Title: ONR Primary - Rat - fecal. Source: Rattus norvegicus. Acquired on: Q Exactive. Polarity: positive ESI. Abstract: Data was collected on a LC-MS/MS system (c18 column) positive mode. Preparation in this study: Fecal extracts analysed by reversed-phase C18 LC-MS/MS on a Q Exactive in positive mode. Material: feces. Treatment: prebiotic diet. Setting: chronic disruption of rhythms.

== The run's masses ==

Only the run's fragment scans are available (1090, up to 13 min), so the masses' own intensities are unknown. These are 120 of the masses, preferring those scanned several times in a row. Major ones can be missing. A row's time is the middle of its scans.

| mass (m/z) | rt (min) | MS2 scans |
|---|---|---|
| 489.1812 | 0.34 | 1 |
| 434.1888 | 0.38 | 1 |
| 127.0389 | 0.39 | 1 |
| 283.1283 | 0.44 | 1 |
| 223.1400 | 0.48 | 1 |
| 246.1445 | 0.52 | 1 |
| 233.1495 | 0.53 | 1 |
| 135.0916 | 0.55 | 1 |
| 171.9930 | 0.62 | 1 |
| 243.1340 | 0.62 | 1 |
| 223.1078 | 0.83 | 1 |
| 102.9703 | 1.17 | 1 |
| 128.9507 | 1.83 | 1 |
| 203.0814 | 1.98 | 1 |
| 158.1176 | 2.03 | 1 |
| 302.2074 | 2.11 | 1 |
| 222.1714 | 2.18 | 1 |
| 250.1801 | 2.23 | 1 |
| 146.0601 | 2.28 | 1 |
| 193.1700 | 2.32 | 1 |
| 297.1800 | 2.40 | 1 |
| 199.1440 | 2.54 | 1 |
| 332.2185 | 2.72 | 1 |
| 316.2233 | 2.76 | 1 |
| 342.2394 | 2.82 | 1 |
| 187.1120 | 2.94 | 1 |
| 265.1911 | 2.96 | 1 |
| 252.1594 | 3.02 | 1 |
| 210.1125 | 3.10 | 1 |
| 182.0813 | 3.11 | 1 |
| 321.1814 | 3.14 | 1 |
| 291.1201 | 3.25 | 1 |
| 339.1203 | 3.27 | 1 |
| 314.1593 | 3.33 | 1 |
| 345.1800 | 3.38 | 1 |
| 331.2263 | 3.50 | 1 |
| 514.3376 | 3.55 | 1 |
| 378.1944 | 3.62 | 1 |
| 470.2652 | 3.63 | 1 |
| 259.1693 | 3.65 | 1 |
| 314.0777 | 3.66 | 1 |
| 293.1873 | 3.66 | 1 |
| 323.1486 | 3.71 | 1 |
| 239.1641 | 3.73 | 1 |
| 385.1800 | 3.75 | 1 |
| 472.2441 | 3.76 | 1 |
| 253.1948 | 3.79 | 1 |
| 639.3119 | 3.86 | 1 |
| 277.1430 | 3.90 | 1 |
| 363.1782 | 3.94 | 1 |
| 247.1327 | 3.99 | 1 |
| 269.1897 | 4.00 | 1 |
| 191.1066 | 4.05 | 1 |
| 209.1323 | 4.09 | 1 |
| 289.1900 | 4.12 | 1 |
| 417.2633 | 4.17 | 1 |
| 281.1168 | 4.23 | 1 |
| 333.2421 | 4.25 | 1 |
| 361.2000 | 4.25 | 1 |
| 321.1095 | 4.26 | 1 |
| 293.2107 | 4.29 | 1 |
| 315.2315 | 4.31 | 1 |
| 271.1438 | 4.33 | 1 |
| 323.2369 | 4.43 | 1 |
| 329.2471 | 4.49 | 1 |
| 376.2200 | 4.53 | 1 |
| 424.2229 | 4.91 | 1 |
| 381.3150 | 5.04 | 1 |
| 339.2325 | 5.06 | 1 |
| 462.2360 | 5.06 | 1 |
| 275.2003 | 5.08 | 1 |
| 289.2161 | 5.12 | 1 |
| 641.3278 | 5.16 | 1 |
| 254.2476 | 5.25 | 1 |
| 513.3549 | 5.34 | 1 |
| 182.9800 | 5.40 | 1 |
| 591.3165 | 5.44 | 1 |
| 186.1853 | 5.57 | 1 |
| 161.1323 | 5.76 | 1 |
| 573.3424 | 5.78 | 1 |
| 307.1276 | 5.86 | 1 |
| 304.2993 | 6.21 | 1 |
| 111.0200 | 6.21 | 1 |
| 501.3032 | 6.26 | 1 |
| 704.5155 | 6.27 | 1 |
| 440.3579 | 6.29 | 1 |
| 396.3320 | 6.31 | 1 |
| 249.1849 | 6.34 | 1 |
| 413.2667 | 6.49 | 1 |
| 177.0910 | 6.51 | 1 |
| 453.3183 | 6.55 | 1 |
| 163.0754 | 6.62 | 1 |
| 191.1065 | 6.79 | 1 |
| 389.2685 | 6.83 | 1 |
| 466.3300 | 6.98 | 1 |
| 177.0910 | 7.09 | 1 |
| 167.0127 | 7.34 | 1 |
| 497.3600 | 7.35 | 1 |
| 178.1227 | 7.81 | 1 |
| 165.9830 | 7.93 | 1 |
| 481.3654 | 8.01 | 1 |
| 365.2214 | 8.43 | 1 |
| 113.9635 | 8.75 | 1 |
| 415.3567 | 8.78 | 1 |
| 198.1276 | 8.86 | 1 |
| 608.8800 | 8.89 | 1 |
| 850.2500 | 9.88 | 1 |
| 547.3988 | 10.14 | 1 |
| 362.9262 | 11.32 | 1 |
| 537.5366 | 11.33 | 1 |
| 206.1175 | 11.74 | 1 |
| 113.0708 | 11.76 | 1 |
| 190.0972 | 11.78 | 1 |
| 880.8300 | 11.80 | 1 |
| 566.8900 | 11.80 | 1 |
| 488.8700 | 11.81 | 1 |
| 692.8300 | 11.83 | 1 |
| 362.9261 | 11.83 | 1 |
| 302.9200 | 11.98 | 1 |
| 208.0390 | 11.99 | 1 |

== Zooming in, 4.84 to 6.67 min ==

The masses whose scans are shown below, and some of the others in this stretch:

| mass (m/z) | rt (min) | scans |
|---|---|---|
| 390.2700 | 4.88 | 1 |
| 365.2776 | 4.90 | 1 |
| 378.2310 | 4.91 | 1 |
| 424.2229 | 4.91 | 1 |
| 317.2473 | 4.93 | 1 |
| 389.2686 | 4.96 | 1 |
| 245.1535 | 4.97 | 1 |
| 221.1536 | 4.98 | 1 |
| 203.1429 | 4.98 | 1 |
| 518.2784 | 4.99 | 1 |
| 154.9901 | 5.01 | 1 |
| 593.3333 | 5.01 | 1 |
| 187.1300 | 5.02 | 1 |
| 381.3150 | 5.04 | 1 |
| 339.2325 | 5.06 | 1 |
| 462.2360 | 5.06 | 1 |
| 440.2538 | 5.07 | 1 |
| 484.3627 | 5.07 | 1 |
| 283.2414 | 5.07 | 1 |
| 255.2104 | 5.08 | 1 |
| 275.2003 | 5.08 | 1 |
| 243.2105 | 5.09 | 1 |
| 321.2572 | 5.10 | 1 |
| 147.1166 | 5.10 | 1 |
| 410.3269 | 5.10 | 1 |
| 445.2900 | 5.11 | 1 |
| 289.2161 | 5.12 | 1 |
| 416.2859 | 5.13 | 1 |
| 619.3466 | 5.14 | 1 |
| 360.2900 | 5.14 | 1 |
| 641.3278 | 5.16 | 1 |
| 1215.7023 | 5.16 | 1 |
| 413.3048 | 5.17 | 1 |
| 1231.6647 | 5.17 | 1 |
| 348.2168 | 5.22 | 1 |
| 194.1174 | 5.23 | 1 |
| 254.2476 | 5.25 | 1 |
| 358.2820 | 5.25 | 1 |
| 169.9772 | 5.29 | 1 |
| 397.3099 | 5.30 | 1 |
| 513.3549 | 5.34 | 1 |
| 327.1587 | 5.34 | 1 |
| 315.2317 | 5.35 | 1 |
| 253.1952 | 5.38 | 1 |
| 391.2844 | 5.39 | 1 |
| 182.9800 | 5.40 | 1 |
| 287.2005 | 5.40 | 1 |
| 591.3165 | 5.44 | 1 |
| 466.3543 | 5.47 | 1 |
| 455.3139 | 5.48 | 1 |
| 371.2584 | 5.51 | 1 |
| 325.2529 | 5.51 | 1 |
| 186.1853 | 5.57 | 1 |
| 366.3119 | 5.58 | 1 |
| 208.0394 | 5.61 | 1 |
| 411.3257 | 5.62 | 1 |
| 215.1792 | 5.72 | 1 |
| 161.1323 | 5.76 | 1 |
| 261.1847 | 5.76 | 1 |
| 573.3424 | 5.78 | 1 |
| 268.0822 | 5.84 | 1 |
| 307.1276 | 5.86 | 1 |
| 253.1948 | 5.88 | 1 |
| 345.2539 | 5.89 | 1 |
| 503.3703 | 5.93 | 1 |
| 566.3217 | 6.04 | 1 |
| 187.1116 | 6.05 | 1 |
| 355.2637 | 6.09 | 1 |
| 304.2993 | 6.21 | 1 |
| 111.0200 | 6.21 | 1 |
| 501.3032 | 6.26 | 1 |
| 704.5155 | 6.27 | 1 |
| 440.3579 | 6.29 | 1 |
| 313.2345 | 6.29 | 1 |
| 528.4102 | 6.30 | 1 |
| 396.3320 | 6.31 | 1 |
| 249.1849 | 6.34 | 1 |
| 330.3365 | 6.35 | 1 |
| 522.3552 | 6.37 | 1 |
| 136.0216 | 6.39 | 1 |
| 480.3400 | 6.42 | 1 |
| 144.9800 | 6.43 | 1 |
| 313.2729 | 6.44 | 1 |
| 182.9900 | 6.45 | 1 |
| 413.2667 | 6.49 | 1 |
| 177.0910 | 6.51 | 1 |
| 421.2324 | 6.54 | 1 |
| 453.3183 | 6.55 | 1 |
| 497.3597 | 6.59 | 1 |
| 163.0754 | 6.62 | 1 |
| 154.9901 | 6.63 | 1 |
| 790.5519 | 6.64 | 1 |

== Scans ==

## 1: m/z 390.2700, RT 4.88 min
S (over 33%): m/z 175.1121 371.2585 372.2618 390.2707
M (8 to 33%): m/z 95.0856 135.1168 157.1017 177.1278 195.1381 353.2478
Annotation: Ion C24H37O4+, likely [M+H]+ of C24H36O4; structure open. What was isolated is the M+1 isotope of that ion.

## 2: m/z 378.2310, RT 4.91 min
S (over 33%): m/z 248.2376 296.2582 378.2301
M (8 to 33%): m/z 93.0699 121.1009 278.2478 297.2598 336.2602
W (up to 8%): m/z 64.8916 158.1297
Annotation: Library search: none. Ranked ion formulas (unconfirmed): C18H36NO5S+ 0.51. Top candidate: [M+H]+ of C18H35NO5S. If C18H36NO5S+: peaks explained: 296.2582 C18H34NO2+, 278.2478 C18H32NO+, 248.2376 C17H30N+, 121.1009 C9H13+, 93.0699 C7H9+.

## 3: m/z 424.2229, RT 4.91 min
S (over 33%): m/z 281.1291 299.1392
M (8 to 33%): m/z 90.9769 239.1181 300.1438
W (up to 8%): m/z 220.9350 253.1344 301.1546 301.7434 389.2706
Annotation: Best ion formula, uncertain: C24H30N3O4+.
Peaks:
- 239.1181 C15H15N2O+ (C9H15NO3 lost)
- 253.1344 C16H17N2O+ (C8H13NO3 lost)
- 281.1291 C17H17N2O2+ (C7H13NO2 lost)
- 299.1392 C17H19N2O3+ (C7H11NO lost)
- 301.1546 C17H21N2O3+ (C7H9NO lost)

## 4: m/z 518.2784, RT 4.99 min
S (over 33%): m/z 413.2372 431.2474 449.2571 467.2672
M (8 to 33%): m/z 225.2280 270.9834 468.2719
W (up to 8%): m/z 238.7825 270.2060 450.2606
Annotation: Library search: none. Ranked ion formulas (unconfirmed): C25H44NO8S+ 0.32.

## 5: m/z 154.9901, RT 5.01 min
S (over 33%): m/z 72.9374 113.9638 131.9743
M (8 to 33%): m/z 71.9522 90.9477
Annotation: Likely inorganic or metal-containing ion.

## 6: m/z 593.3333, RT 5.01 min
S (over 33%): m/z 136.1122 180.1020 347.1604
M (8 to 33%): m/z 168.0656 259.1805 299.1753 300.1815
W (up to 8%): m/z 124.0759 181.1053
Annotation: [M+H]+ of C33H44N4O6; best candidate, uncertain: Urobilinogen, CCC1=C(C)C(Cc2[nH]c(Cc3[nH]c(CC4NC(=O)C(C)=C4CC)c(C)c3CCC(=O)O)c(CCC(=O)O)c2C)NC1=O. Likely class: Tetrapyrroles and derivatives.
Possible structures for C33H44N4O6 [M+H]+ (probability):
- 0.61 Urobilinogen, CCC1=C(C)C(Cc2[nH]c(Cc3[nH]c(CC4NC(=O)C(C)=C4CC)c(C)c3CCC(=O)O)c(CCC(=O)O)c2C)NC1=O
- 0.08 CCC1=C(C)C(Cc2[nH]c(Cc3[nH]c(CC4NC(=O)C(CC)=C4C)c(C)c3CCC(=O)O)c(CCC(=O)O)c2C)NC1=O
- 0.31 none of these
Peaks:
- 124.0759 C7H10NO+
- 136.1122 C9H14N+
- 168.0656 C8H10NO3+
- 180.1020 C10H14NO2+
- 259.1805 C16H23N2O+
- 299.1753 C18H23N2O2+
- 347.1604 C18H23N2O5+

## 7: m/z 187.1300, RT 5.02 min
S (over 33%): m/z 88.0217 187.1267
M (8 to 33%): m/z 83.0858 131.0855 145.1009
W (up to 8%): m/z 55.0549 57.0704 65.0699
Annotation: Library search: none. Formula: undetermined.

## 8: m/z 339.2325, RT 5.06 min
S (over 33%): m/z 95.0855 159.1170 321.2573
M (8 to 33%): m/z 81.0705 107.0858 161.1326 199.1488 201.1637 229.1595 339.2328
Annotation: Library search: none. Formula: undetermined. Small ions: 161.1326 C12H17+, 159.1170 C12H15+, 107.0858 C8H11+, 95.0855 C7H11+, 81.0705 C6H9+.

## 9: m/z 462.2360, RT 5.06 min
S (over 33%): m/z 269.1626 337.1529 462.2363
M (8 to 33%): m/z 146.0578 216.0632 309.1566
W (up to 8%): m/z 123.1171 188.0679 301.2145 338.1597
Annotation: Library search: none. Ranked ion formulas (unconfirmed): C25H33N3NaO4+ 0.14. Small ions: 123.1171 C9H15+.

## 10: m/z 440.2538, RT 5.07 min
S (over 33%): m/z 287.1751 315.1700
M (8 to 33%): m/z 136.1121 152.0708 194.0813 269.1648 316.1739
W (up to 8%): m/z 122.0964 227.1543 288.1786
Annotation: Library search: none. Ranked ion formulas (unconfirmed): C25H34N3O4+ 0.84; C21H40NNaO5P+ 0.12. Top candidate: [M+H]+ of C25H33N3O4. If C25H34N3O4+: fragments: 315.1700 C18H23N2O3+, 287.1751 C17H23N2O2+, 269.1648 C17H21N2O+, 227.1543 C15H19N2+, 194.0813 C10H12NO3+, 152.0708 C8H10NO2+, 136.1121 C9H14N+, 122.0964 C8H12N+.

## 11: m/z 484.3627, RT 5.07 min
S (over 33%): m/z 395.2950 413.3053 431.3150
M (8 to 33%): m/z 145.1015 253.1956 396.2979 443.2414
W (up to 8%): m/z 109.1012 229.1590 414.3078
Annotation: [M+NH4]+ of C27H46O6; probably CC(CCCC(C)C1CCC2C3C(O)CC4CC(O)C(O)CC4(C)C3CC(O)C12C)C(=O)O or a near isomer. Likely class: Steroids and steroid derivatives.
Possible structures for C27H46O6 [M+NH4]+ (probability):
- 0.24 CC(CCCC(C)C1CCC2C3C(O)CC4CC(O)C(O)CC4(C)C3CC(O)C12C)C(=O)O
- 0.08 CC(CCCC(C)C1CCC2C3C(O)C(O)C4CC(O)CCC4(C)C3CC(O)C12C)C(=O)O
- 0.68 none of these
Peaks:
- 109.1012 C8H13+
- 145.1015 C11H13+
- 229.1590 C16H21O+
- 253.1956 C19H25+
- 395.2950 C27H39O2+
- 413.3053 C27H41O3+
- 431.3150 C27H43O4+ (2 H2O + NH3 lost)

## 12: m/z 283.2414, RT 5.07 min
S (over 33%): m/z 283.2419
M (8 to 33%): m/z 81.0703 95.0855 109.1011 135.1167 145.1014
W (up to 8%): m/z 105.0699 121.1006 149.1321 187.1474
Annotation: Best ion formula, uncertain: C21H31+.
Possible structures (probability):
- 0.08 5alpha-Pregn-2-en-20-one, CC(=O)C1CCC2C3CCC4CC=CCC4(C)C3CCC12C as [M+H-H2O]+
- 0.04 CCC1=CCC2C3CCC4=CCCCC4(C)C3=CCC12C as [M+H]+
- 0.04 CC=C1CCC(=CC=C2CCCC34CC3CCC24)CC1C as [M+H]+
- 0.84 none of these
Peaks:
- 81.0703 C6H9+
- 95.0855 C7H11+ (C14H20 lost)
- 105.0699 C8H9+ (C13H22 lost)
- 109.1011 C8H13+ (C13H18 lost)
- 121.1006 C9H13+ (C12H18 lost)
- 135.1167 C10H15+ (C11H16 lost)
- 145.1014 C11H13+ (C10H18 lost)
- 149.1321 C11H17+ (C10H14 lost)
- 187.1474 C14H19+ (C7H12 lost)
- 283.2419 precursor

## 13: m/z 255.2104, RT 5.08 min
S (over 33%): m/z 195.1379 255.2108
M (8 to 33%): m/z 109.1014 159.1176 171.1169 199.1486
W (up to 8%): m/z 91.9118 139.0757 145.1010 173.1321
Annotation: The ion is C19H27+.
Peaks:
- 109.1014 C8H13+ (C11H14 lost)
- 145.1010 C11H13+ (C8H14 lost)
- 159.1176 C12H15+ (C7H12 lost)
- 171.1169 C13H15+ (C6H12 lost)
- 173.1321 C13H17+ (C6H10 lost)
- 199.1486 C15H19+ (C4H8 lost)
- 255.2108 precursor

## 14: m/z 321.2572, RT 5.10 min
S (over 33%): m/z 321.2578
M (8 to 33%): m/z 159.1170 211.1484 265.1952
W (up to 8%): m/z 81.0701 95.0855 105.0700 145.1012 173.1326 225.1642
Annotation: Best ion formula, uncertain: C24H33+. A better scan would help confirm this.
Possible structures for C24H36O2 [M+H-2H2O]+ (probability):
- 0.26 CC12CCC(O)CC1=CC(O)C1C2CCC2(C)C(C3=CCCC3)CCC12
- 0.05 CC#CC(C)(O)C1CCC2C3CC=C4CC(O)CCC4(C)C3CCC21C
- 0.05 CC12CCC(C3=CCCC3)CC1=CC(O)C1C2CCC2(C)C(O)CCC12
- 0.03 C=CCC1(O)CC2C3CC=C4CC(O)CCC4(C)C3CCC2(C)C1=CC
- 0.61 none of these
Peaks:
- 81.0701 C6H9+
- 95.0855 C7H11+
- 105.0700 C8H9+
- 145.1012 C11H13+ (C13H20 lost)
- 159.1170 C12H15+ (C12H18 lost)
- 173.1326 C13H17+ (C11H16 lost)
- 211.1484 C16H19+ (C8H14 lost)
- 225.1642 C17H21+ (C7H12 lost)
- 265.1952 C20H25+ (C4H8 lost)
- 321.2578 precursor

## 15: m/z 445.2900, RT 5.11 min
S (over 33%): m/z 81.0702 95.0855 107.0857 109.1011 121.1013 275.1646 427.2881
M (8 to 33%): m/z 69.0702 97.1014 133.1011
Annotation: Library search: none. Formula: undetermined. Small ions: 133.1011 C10H13+, 121.1013 C9H13+, 109.1011 C8H13+, 107.0857 C8H11+, 97.1014 C7H13+, 95.0855 C7H11+, 81.0702 C6H9+, 69.0702 C5H9+.

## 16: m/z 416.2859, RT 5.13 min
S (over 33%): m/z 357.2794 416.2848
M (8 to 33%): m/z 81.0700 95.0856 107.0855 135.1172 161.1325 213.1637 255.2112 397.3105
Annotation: [M+Na]+ of C24H40O4; best candidate, uncertain: Deoxycholic acid, CC(CCC(=O)O)C1CCC2C3CCC4CC(O)CCC4(C)C3CC(O)C12C. Likely class: Steroids and steroid derivatives. What was isolated is the M+1 isotope of that ion.

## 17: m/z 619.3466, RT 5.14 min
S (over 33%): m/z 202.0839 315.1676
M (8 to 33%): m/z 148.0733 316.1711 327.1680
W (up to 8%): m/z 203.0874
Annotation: Likely Stercobilinogen, CCC1C(=O)NC(Cc2[nH]c(Cc3[nH]c(CC4NC(=O)C(C)C4CC)c(C)c3CCC(=O)O)c(CCC(=O)O)c2C)C1C (C33H48N4O6, [M+Na]+).
Possible structures for C33H48N4O6 [M+Na]+ (probability):
- 0.77 Stercobilinogen, CCC1C(=O)NC(Cc2[nH]c(Cc3[nH]c(CC4NC(=O)C(C)C4CC)c(C)c3CCC(=O)O)c(CCC(=O)O)c2C)C1C
- 0.23 none of these
Peaks:
- 148.0733 C7H11NNaO+
- 202.0839 C10H13NNaO2+

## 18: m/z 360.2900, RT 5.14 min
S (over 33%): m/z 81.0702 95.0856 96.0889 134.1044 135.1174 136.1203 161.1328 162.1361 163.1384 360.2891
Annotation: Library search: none. Formula: undetermined. Small ions: 161.1328 C12H17+, 135.1174 C10H15+, 95.0856 C7H11+, 81.0702 C6H9+.

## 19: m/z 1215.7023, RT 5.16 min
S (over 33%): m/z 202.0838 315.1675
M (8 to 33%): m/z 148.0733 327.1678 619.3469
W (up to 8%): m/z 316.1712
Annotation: Comes out with scan 17, and together they fit one molecule, C33H48N4O6, as [M+Na]+ there and [2M+Na]+ here. The ion is then C66H96N8NaO12+.
Peaks:
- 148.0733 C7H11NNaO+

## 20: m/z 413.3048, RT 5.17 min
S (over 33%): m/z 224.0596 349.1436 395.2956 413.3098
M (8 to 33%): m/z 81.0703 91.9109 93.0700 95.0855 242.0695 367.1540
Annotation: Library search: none. Formula: undetermined. Losses from the precursor: H2O to 395.2956. Small ions: 95.0855 C7H11+, 93.0700 C7H9+, 81.0703 C6H9+.

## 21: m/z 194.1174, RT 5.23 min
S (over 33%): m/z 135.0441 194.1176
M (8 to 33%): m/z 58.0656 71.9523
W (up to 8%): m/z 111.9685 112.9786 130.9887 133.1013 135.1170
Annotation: Ion C11H16NO2+, likely [M]+ of C11H16NO2; structure open.
Possible structures for C11H16NO2 [M]+ (probability):
- 0.48 (4-carboxyphenyl)methyl-trimethylazanium, C[N+](C)(C)Cc1ccc(C(=O)O)cc1
- 0.03 (3-carboxyphenyl)methyl-trimethylazanium, C[N+](C)(C)Cc1cccc(C(=O)O)c1
- 0.49 none of these
Peaks:
- 58.0656 C3H8N+ (C8H8O2 lost)
- 133.1013 C10H13+ (CH3NO2 lost)
- 135.0441 C8H7O2+ (C3H9N lost)
- 135.1170 C10H15+ (CHNO2 lost)
- 194.1176 precursor

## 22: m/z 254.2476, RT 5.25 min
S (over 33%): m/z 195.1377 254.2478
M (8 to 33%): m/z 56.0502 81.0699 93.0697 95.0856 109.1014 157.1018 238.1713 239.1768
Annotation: Best ion formula, uncertain: C16H32NO+.
Peaks:
- 56.0502 C3H6N+ (C13H26O lost)
- 81.0699 C6H9+ (C10H23NO lost)
- 93.0697 C7H9+
- 95.0856 C7H11+ (C9H21NO lost)
- 109.1014 C8H13+ (C8H19NO lost)
- 254.2478 precursor

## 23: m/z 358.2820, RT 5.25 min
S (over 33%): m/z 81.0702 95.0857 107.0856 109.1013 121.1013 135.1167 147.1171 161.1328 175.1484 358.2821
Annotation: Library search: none. Formula: undetermined. Small ions: 161.1328 C12H17+, 147.1171 C11H15+, 135.1167 C10H15+, 121.1013 C9H13+, 109.1013 C8H13+, 107.0856 C8H11+, 95.0857 C7H11+, 81.0702 C6H9+.

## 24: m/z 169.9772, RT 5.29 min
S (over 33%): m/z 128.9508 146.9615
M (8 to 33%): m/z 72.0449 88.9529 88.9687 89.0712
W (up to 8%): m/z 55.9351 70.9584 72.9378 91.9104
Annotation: Likely inorganic or metal-containing ion.

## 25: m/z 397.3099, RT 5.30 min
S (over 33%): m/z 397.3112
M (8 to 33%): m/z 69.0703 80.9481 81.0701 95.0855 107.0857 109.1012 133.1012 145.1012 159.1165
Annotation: Best ion formula, uncertain: C27H41O2+.
Possible structures (probability):
- 0.25 Calcitetrol, C=C1C(=CC=C2CCCC3(C)C2CCC3C(C)CCC(O)C(C)(C)O)CC(O)CC1O as [M+H-2H2O]+
- 0.12 C=C1CCCCC1=CC=C1CCCC2(C)C1CCC2C(C)CC1CC(C)C(=O)O1 as [M+H]+
- 0.05 C=C1C(=CC=C2CCCC3(C)C2CCC3C(C)CC#CC(C)(C)O)CCCC1O as [M+H]+
- 0.58 none of these
Peaks:
- 69.0703 C5H9+
- 81.0701 C6H9+
- 95.0855 C7H11+
- 107.0857 C8H11+
- 109.1012 C8H13+
- 133.1012 C10H13+
- 145.1012 C11H13+
- 159.1165 C12H15+
- 397.3112 precursor

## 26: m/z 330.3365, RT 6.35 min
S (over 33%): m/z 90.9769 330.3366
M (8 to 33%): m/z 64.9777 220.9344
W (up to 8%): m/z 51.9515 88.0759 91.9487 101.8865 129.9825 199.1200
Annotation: Best ion formula, uncertain: C20H44NO2+. A better scan would help confirm this.

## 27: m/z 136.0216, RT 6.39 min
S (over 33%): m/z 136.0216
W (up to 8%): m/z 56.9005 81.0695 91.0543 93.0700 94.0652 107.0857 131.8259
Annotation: Best ion formula, uncertain: C7H6NS+.

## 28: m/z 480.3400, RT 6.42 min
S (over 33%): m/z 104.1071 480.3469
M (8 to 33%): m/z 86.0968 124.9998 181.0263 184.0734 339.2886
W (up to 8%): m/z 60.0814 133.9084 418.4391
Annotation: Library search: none. Formula: undetermined. Small ions: 104.1071 C5H14NO+, 86.0968 C5H12N+, 60.0814 C3H10N+. Commonly read as 104.1071 (choline), though other structures fit.

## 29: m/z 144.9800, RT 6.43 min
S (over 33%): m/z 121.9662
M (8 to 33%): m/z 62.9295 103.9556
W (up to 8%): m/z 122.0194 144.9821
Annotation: Likely inorganic or metal-containing ion.

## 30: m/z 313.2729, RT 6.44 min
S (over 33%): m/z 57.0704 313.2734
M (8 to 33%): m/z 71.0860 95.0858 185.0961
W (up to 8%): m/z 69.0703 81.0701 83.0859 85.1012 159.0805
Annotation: Probably MG 16:0, C19H38O4, as [M+H-H2O]+.
Peaks:
- 57.0704 C4H9+
- 69.0703 C5H9+
- 71.0860 C5H11+
- 81.0701 C6H9+
- 83.0859 C6H11+
- 85.1012 C6H13+
- 95.0858 C7H11+
- 313.2734 precursor

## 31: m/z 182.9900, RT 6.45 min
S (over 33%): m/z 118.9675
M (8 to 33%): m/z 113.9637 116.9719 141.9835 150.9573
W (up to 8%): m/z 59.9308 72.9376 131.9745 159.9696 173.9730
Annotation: Likely inorganic or metal-containing ion.

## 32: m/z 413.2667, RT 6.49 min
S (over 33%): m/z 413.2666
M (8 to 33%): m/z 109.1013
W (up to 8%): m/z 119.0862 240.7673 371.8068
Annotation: Best ion formula, uncertain: C24H38NaO4+.
Peaks:
- 109.1013 C8H13+
- 119.0862 C9H11+
- 413.2666 precursor

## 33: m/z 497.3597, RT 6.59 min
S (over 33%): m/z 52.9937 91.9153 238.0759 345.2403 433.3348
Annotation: Best ion formula, uncertain: C30H50NaO4+. A better scan would help confirm this.

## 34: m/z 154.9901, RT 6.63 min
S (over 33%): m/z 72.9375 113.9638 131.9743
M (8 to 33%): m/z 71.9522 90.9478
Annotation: Likely inorganic or metal-containing ion.

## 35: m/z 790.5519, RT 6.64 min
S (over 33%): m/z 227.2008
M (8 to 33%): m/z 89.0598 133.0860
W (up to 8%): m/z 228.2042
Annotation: [M+NH4]+ of C38H76O15; probably CCCCCCCCCCCC(=O)OCCOCCOCCOCCOCCOCCOCCOCCOCCOCCOCCOCCOCCO or a near isomer. Likely class: Fatty Acyls.
Peaks:
- 89.0598 C4H9O2+
- 133.0860 C6H13O3+
- 227.2008 C14H27O2+

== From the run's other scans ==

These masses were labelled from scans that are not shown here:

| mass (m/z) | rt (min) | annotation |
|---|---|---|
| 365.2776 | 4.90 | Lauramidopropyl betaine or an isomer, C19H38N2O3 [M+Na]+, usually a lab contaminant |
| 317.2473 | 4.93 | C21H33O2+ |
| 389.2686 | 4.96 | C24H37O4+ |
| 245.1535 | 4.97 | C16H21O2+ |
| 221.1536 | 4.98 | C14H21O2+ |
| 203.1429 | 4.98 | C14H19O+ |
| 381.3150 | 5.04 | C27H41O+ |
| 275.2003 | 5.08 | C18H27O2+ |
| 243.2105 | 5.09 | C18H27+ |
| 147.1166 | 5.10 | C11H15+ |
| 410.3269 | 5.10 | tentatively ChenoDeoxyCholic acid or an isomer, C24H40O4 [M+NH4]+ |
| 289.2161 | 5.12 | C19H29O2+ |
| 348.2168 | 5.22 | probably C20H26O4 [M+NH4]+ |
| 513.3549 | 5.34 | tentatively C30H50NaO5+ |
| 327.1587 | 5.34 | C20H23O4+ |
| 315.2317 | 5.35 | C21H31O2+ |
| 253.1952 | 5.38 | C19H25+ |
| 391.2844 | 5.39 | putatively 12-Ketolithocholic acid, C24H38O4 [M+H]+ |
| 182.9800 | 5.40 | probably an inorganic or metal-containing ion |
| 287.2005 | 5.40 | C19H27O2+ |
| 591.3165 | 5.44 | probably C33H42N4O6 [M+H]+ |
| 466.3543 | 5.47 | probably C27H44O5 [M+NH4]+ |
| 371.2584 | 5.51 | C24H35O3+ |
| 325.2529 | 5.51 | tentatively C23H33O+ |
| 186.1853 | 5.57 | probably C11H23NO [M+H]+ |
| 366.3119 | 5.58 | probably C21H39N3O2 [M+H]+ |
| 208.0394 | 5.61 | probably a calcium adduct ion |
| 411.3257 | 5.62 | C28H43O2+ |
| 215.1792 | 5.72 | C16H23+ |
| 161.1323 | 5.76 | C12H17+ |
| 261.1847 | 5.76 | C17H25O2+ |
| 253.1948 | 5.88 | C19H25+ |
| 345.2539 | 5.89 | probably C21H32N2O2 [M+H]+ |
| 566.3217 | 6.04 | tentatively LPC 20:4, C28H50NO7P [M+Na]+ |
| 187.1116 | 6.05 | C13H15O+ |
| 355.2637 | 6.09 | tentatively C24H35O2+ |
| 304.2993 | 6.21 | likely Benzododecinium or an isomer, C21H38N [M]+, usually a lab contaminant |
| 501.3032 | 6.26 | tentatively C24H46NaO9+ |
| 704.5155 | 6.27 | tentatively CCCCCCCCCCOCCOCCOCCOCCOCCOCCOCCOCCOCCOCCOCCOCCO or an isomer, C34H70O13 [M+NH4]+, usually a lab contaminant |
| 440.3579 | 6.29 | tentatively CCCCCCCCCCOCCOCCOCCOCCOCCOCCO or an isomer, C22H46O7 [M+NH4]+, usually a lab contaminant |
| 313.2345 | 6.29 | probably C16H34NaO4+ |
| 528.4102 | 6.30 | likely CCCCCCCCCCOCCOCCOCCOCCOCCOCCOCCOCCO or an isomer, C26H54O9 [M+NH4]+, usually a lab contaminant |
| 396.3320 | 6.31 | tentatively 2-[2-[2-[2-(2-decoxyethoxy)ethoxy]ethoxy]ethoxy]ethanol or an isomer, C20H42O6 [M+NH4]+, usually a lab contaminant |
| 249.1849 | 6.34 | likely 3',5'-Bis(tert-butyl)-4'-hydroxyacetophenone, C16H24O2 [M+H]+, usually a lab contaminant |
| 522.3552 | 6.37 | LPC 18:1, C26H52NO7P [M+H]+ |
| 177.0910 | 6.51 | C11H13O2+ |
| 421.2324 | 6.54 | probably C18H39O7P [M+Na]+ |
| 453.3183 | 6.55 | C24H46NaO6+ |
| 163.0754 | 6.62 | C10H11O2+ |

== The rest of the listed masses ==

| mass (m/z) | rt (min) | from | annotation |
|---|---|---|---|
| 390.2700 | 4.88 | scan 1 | perhaps an isotope peak of C24H37O4+ |
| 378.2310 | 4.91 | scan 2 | not assigned |
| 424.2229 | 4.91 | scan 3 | tentatively C24H30N3O4+ |
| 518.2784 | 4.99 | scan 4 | not assigned |
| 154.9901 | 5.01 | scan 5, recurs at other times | probably an inorganic or metal-containing ion (perhaps background, or a peak's tail) |
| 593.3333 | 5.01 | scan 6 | tentatively Urobilinogen, C33H44N4O6 [M+H]+ |
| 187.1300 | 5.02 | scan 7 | not assigned |
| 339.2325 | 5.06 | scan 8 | not assigned |
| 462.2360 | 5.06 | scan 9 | not assigned |
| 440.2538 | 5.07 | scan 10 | not assigned |
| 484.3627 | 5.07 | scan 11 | likely CC(CCCC(C)C1CCC2C3C(O)CC4CC(O)C(O)CC4(C)C3CC(O)C12C)C(=O)O or an isomer, C27H46O6 [M+NH4]+ |
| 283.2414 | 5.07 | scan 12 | tentatively C21H31+ |
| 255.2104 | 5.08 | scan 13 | C19H27+ |
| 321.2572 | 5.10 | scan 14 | tentatively C24H33+ |
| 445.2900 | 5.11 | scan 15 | not assigned |
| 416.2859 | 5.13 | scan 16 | perhaps an isotope peak of C24H40NaO4+ |
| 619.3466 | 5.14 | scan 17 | likely Stercobilinogen, C33H48N4O6 [M+Na]+ |
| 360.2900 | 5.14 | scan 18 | not assigned |
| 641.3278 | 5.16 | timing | probably [M+2Na-H]+ of the molecule that gives 619.3466 (likely Stercobilinogen) |
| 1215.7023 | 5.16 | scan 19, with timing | probably [2M+Na]+ of the molecule that gives 619.3466 (likely Stercobilinogen) |
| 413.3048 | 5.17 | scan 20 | not assigned |
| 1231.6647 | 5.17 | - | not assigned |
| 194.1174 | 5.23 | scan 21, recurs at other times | probably C11H16NO2 [M]+ (perhaps background, or a peak's tail) |
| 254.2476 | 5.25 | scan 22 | tentatively C16H32NO+ |
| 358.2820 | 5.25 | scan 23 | not assigned |
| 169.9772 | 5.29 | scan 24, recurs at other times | probably an inorganic or metal-containing ion (perhaps background, or a peak's tail) |
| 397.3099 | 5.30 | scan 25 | tentatively C27H41O2+ |
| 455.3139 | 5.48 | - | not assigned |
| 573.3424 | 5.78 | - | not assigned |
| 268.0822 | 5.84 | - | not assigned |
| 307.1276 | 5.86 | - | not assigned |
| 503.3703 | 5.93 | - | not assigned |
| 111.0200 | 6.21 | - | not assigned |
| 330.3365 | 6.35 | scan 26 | tentatively C20H44NO2+ |
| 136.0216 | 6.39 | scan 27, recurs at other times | tentatively C7H6NS+ (perhaps background, or a peak's tail) |
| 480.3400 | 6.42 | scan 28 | not assigned |
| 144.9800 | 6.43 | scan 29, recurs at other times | probably an inorganic or metal-containing ion (perhaps background, or a peak's tail) |
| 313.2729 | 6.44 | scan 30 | likely MG 16:0, C19H38O4 [M+H-H2O]+ |
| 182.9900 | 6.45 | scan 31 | probably an inorganic or metal-containing ion |
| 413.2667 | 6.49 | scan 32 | tentatively C24H38NaO4+ |
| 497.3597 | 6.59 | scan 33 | tentatively C30H50NaO4+ |
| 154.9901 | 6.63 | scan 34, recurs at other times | probably an inorganic or metal-containing ion (perhaps background, or a peak's tail) |
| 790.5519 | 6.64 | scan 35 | likely CCCCCCCCCCCC(=O)OCCOCCOCCOCCOCCOCCOCCOCCOCCOCCOCCOCCOCCO or an isomer, C38H76O15 [M+NH4]+, usually a lab contaminant |

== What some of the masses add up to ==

- At 5.14 min, 3 masses probably come from one molecule, likely Stercobilinogen (C33H48N4O6): 619.3466 [M+Na]+, 641.3278 [M+2Na-H]+ and 1215.7023 [2M+Na]+.